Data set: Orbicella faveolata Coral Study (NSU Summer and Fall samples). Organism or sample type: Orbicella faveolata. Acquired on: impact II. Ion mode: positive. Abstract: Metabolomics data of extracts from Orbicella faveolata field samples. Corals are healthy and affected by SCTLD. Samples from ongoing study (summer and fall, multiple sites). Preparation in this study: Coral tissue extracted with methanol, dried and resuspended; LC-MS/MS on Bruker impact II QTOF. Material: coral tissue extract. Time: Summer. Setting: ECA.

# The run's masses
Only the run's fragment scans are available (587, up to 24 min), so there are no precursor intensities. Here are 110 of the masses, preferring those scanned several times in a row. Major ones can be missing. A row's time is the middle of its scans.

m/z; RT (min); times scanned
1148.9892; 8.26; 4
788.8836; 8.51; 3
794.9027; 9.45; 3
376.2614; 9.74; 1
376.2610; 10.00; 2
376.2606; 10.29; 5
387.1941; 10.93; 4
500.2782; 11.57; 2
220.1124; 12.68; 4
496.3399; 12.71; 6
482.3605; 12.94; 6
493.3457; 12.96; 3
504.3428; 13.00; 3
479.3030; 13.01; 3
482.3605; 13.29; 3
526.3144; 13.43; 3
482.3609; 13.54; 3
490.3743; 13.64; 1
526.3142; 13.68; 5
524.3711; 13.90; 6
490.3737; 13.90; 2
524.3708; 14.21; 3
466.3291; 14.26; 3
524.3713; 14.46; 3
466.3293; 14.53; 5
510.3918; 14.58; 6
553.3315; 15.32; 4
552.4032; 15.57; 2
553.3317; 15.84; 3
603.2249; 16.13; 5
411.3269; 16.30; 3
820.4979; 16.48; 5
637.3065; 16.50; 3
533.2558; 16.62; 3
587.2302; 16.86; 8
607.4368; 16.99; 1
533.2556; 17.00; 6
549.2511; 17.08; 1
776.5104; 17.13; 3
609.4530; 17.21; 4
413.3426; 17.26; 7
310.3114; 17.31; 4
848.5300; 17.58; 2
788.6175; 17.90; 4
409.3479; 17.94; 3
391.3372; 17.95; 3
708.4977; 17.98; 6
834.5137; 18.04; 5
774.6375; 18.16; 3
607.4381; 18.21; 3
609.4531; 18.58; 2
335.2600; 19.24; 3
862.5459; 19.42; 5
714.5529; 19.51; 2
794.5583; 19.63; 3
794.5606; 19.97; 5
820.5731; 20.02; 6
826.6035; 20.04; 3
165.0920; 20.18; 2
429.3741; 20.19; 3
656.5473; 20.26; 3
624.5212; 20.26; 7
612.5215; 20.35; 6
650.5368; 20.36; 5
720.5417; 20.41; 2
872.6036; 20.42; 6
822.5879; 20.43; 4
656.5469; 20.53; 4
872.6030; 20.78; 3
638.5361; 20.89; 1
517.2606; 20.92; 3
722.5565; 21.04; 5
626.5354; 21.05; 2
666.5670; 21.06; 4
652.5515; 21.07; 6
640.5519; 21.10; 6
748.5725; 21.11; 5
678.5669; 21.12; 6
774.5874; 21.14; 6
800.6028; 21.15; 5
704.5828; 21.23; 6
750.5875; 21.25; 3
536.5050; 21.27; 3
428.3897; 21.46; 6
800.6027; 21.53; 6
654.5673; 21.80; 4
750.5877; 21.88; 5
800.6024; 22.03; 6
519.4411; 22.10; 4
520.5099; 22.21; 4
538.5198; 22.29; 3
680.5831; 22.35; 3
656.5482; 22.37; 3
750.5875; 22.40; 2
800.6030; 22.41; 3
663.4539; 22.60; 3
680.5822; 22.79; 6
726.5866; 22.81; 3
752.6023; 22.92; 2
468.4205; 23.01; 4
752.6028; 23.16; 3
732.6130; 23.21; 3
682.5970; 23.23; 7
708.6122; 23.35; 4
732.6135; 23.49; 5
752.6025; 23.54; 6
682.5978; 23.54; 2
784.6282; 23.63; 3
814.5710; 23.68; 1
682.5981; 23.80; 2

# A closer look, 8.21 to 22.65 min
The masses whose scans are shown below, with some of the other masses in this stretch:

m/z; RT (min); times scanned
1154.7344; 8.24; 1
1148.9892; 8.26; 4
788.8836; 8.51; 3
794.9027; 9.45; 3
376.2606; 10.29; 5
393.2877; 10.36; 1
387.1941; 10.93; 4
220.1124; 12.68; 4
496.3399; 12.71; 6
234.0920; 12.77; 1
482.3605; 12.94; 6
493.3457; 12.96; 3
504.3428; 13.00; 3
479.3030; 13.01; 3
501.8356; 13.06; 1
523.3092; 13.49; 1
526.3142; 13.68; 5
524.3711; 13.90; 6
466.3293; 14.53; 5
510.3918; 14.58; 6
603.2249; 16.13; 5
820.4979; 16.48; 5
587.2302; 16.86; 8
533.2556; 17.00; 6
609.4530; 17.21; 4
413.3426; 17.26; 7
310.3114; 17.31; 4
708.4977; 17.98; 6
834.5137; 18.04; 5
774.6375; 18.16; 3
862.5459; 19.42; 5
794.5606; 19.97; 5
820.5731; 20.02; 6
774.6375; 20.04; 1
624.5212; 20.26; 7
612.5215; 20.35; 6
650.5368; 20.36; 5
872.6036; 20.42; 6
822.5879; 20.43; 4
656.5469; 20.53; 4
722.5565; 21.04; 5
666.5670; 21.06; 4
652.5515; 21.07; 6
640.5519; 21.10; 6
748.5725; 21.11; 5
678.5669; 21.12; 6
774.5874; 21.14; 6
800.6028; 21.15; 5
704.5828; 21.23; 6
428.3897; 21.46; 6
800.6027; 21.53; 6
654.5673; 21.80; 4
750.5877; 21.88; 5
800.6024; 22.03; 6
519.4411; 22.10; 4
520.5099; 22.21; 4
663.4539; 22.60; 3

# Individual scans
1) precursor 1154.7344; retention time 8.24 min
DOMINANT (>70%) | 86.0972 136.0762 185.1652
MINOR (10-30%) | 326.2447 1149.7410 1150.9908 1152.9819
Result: Small ions: 136.0762 C8H10NO+, 86.0972 C5H12N+. No confident formula. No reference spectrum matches.

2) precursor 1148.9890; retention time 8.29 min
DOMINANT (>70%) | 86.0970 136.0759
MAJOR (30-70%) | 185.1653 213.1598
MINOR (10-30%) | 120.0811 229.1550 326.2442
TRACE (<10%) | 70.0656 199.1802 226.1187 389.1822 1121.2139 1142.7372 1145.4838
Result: Small ions: 136.0759 C8H10NO+, 120.0811 C8H10N+, 86.0970 C5H12N+, 70.0656 C4H8N+. No confident formula. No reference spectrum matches.

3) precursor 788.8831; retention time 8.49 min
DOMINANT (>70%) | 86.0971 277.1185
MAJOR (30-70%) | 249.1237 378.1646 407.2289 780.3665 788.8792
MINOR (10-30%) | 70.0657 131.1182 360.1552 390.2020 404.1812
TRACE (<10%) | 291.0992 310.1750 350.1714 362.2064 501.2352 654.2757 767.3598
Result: Small ions: 131.1182 C6H15N2O+, 86.0971 C5H12N+, 70.0657 C4H8N+. No confident formula. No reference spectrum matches.

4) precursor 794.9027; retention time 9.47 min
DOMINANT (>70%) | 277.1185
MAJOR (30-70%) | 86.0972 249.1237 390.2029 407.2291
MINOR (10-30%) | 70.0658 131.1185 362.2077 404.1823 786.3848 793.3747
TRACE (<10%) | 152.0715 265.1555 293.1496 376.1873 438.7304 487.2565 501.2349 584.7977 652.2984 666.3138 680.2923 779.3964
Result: Small ions: 152.0715 C8H10NO2+, 131.1185 C6H15N2O+, 86.0972 C5H12N+, 70.0658 C4H8N+. No confident formula. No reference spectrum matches.

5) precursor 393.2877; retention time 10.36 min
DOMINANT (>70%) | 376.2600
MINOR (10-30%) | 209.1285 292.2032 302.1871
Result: [M+NH4]+ of C21H33N3O3; best candidate, uncertain: CC(C)(C)C(=O)Nc1cc(NC(=O)C(C)(C)C)cc(NC(=O)C(C)(C)C)c1. Likely class: Benzene and substituted derivatives.
Chance of each structure for C21H33N3O3 [M+NH4]+:
- CC(C)(C)C(=O)Nc1cc(NC(=O)C(C)(C)C)cc(NC(=O)C(C)(C)C)c1: 65%
- N-[3,5-bis(2-methylbutanoylamino)phenyl]-2-methylbutanamide, CCC(C)C(=O)Nc1cc(NC(=O)C(C)CC)cc(NC(=O)C(C)CC)c1: 5%
- none of these: 30%

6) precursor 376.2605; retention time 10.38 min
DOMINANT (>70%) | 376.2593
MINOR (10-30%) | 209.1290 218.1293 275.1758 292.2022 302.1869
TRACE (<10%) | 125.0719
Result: Appears at about the same time as scan 5, and the two masses fit one molecule, C21H33N3O3, as [M+NH4]+ there and [M+H]+ here. [M+H]+ of C21H33N3O3; best candidate, uncertain: CC(C)(C)C(=O)Nc1cc(NC(=O)C(C)(C)C)cc(NC(=O)C(C)(C)C)c1. Likely class: Benzene and substituted derivatives.
Chance of each structure for C21H33N3O3 [M+H]+:
- CC(C)(C)C(=O)Nc1cc(NC(=O)C(C)(C)C)cc(NC(=O)C(C)(C)C)c1: 68%
- none of these: 32%

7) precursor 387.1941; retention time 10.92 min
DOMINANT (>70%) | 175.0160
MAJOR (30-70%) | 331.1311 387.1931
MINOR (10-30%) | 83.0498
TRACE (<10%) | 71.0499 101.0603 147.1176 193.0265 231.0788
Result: Ion formula probably C21H27N2O5+. Some main peaks are unassigned, so the spectrum may be mixed.

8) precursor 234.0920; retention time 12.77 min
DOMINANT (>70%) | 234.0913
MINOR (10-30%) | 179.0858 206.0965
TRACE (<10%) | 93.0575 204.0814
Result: Precursor loses CH2O to 204.0814. Ion C16H12NO+, likely [M+H]+ of C16H11NO; structure open.
Chance of each structure for C16H11NO [M+H]+:
- 5,11-dihydrobenzo[b]carbazol-6-one, O=C1c2ccccc2Cc2c1[nH]c1ccccc21: 24%
- 3-(2-benzofuran-1-yl)-1H-indole, c1ccc2c(-c3c[nH]c4ccccc34)occ2c1: 3%
- none of these: 73%

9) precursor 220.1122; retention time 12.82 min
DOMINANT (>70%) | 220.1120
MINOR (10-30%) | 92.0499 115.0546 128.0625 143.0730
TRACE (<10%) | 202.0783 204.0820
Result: [M+H]+ of C16H13N, probably N-phenyl-2H-naphthalen-1-imine, C1=Cc2ccccc2C(=Nc2ccccc2)C1.
Chance of each structure for C16H13N [M+H]+:
- N-phenyl-2H-naphthalen-1-imine, C1=Cc2ccccc2C(=Nc2ccccc2)C1: 72%
- N-phenyl-1H-naphthalen-2-imine, C1=Cc2ccccc2CC1=Nc1ccccc1: 6%
- none of these: 22%

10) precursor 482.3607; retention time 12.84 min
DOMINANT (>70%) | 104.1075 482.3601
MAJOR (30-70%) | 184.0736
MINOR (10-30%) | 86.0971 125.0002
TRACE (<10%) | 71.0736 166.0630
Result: C24H52NO6P, seen as [M+H]+: LPC O-16:0. (ether lysophosphatidylcholine)

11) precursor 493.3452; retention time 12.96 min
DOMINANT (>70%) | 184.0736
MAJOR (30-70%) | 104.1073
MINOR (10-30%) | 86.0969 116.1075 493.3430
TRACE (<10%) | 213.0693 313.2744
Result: Small ions: 116.1075 C6H14NO+, 104.1073 C5H14NO+, 86.0969 C5H12N+. No confident formula. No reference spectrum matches.

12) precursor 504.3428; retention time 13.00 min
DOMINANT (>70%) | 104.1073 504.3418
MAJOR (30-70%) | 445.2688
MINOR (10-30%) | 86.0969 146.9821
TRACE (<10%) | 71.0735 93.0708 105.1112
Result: Elutes with scan 10, and together they fit one molecule, C24H52NO6P, as [M+H]+ there and [M+Na]+ here. Tentatively the lipid LPC O-16:0 (C24H52NO6P, [M+Na]+).

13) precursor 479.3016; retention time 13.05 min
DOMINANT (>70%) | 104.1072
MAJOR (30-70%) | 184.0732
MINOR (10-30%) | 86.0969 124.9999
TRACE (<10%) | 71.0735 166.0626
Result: Small ions: 104.1072 C5H14NO+, 86.0969 C5H12N+. No confident formula. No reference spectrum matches.

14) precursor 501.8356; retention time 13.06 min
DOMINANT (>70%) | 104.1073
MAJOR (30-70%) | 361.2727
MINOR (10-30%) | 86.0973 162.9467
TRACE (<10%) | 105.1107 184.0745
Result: Small ions: 104.1073 C5H14NO+, 86.0973 C5H12N+. No confident formula. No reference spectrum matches.

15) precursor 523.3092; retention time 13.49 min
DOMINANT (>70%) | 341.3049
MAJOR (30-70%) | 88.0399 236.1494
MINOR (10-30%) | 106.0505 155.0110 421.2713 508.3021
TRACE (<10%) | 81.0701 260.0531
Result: Small ions: 106.0505 C3H8NO3+, 88.0399 C3H6NO2+. No confident formula. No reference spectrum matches.

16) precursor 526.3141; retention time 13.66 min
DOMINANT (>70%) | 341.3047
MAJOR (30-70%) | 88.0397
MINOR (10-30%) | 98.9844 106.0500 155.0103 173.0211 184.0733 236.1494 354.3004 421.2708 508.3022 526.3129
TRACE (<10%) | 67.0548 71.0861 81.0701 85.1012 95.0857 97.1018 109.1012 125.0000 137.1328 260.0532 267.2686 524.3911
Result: The ion is C24H49NO9P+. Likely class: Glycerophospholipids.

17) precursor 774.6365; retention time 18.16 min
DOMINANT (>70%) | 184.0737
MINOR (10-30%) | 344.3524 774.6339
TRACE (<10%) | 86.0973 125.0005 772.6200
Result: Level 3: PC O-36:1 | C44H88NO7P | [M+H]+.

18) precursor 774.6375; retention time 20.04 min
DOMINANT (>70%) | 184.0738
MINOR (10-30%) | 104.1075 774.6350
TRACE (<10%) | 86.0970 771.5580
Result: [M+H]+ of PC O-36:1, C44H88NO7P.

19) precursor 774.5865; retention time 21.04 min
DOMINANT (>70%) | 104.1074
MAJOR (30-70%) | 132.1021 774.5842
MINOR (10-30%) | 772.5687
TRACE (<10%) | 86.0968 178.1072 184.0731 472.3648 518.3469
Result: Tentative: DGCC 36:5 (C46H79NO8, [M+H]+). (DGCC betaine lipid)

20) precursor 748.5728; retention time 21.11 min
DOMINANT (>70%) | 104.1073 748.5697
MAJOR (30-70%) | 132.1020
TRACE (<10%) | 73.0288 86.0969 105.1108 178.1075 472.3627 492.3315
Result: DGCC 34:4, C44H77NO8, [M+H]+ (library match). Belongs to DGCC betaine lipid.

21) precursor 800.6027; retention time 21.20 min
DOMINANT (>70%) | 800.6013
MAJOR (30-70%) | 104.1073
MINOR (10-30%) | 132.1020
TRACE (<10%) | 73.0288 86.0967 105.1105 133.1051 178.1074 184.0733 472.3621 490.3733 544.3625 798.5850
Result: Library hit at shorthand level: DGCC 16:0_22:6 | C48H81NO8 | [M+H]+. (DGCC betaine lipid)

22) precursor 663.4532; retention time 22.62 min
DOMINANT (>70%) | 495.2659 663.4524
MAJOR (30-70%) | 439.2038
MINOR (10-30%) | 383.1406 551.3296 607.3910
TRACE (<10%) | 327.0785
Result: The ion is C42H64O4P+. Likely class: Organic phosphoric acids and derivatives.

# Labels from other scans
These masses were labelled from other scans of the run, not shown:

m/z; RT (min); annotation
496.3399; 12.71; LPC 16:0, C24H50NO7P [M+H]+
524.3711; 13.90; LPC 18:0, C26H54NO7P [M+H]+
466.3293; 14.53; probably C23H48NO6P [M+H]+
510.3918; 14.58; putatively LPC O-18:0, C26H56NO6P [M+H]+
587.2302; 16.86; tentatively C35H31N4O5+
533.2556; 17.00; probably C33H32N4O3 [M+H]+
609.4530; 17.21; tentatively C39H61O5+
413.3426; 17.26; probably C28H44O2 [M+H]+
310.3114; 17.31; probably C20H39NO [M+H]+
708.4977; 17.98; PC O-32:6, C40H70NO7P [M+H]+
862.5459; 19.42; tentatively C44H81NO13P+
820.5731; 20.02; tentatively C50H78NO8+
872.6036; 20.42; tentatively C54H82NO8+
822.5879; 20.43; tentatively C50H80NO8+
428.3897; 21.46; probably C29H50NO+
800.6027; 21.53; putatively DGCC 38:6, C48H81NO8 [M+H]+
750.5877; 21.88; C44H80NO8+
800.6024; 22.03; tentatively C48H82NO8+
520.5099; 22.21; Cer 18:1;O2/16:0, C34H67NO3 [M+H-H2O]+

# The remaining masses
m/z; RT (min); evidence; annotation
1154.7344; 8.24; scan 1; unknown
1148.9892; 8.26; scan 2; unknown
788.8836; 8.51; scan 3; unknown
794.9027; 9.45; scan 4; unknown
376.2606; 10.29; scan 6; tentatively CC(C)(C)C(=O)Nc1cc(NC(=O)C(C)(C)C)cc(NC(=O)C(C)(C)C)c1, C21H33N3O3 [M+H]+, usually a lab contaminant
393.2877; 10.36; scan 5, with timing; probably [M+NH4]+ of the molecule that gives 376.2606 (C21H33N3O3), usually a lab contaminant
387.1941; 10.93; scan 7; tentatively C21H27N2O5+ (the spectrum may be mixed)
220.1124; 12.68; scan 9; likely N-phenyl-2H-naphthalen-1-imine, C16H13N [M+H]+
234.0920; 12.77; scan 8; probably C16H11NO [M+H]+
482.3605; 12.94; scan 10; putatively LPC O-16:0, C24H52NO6P [M+H]+
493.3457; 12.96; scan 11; unknown
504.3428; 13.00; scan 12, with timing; probably [M+Na]+ of the molecule that gives 482.3605 (putatively LPC O-16:0)
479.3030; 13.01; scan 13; unknown
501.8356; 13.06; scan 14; unknown
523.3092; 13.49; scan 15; unknown
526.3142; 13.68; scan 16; C24H49NO9P+
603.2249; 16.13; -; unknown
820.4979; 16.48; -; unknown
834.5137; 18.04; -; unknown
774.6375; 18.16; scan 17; PC O-36:1, C44H88NO7P [M+H]+
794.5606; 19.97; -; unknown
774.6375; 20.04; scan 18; PC O-36:1, C44H88NO7P [M+H]+
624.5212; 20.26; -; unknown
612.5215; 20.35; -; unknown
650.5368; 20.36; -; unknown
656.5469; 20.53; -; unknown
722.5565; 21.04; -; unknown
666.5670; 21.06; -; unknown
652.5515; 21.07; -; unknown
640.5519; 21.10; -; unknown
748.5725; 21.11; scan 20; putatively DGCC 34:4, C44H77NO8 [M+H]+
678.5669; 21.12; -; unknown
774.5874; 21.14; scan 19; tentatively DGCC 36:5 or an isomer, C46H79NO8 [M+H]+
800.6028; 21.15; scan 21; putatively DGCC 16:0_22:6, C48H81NO8 [M+H]+
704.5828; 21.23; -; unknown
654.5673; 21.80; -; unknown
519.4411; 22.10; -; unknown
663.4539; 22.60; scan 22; C42H64O4P+

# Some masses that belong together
- At 10.29 min, 2 masses probably come from one molecule, tentatively CC(C)(C)C(=O)Nc1cc(NC(=O)C(C)(C)C)cc(NC(=O)C(C)(C)C)c1 (C21H33N3O3), usually a lab contaminant: 376.2606 [M+H]+ and 393.2877 [M+NH4]+.
- At 12.94 min, 2 masses probably come from one molecule, putatively LPC O-16:0 (C24H52NO6P): 482.3605 [M+H]+ and 504.3428 [M+Na]+.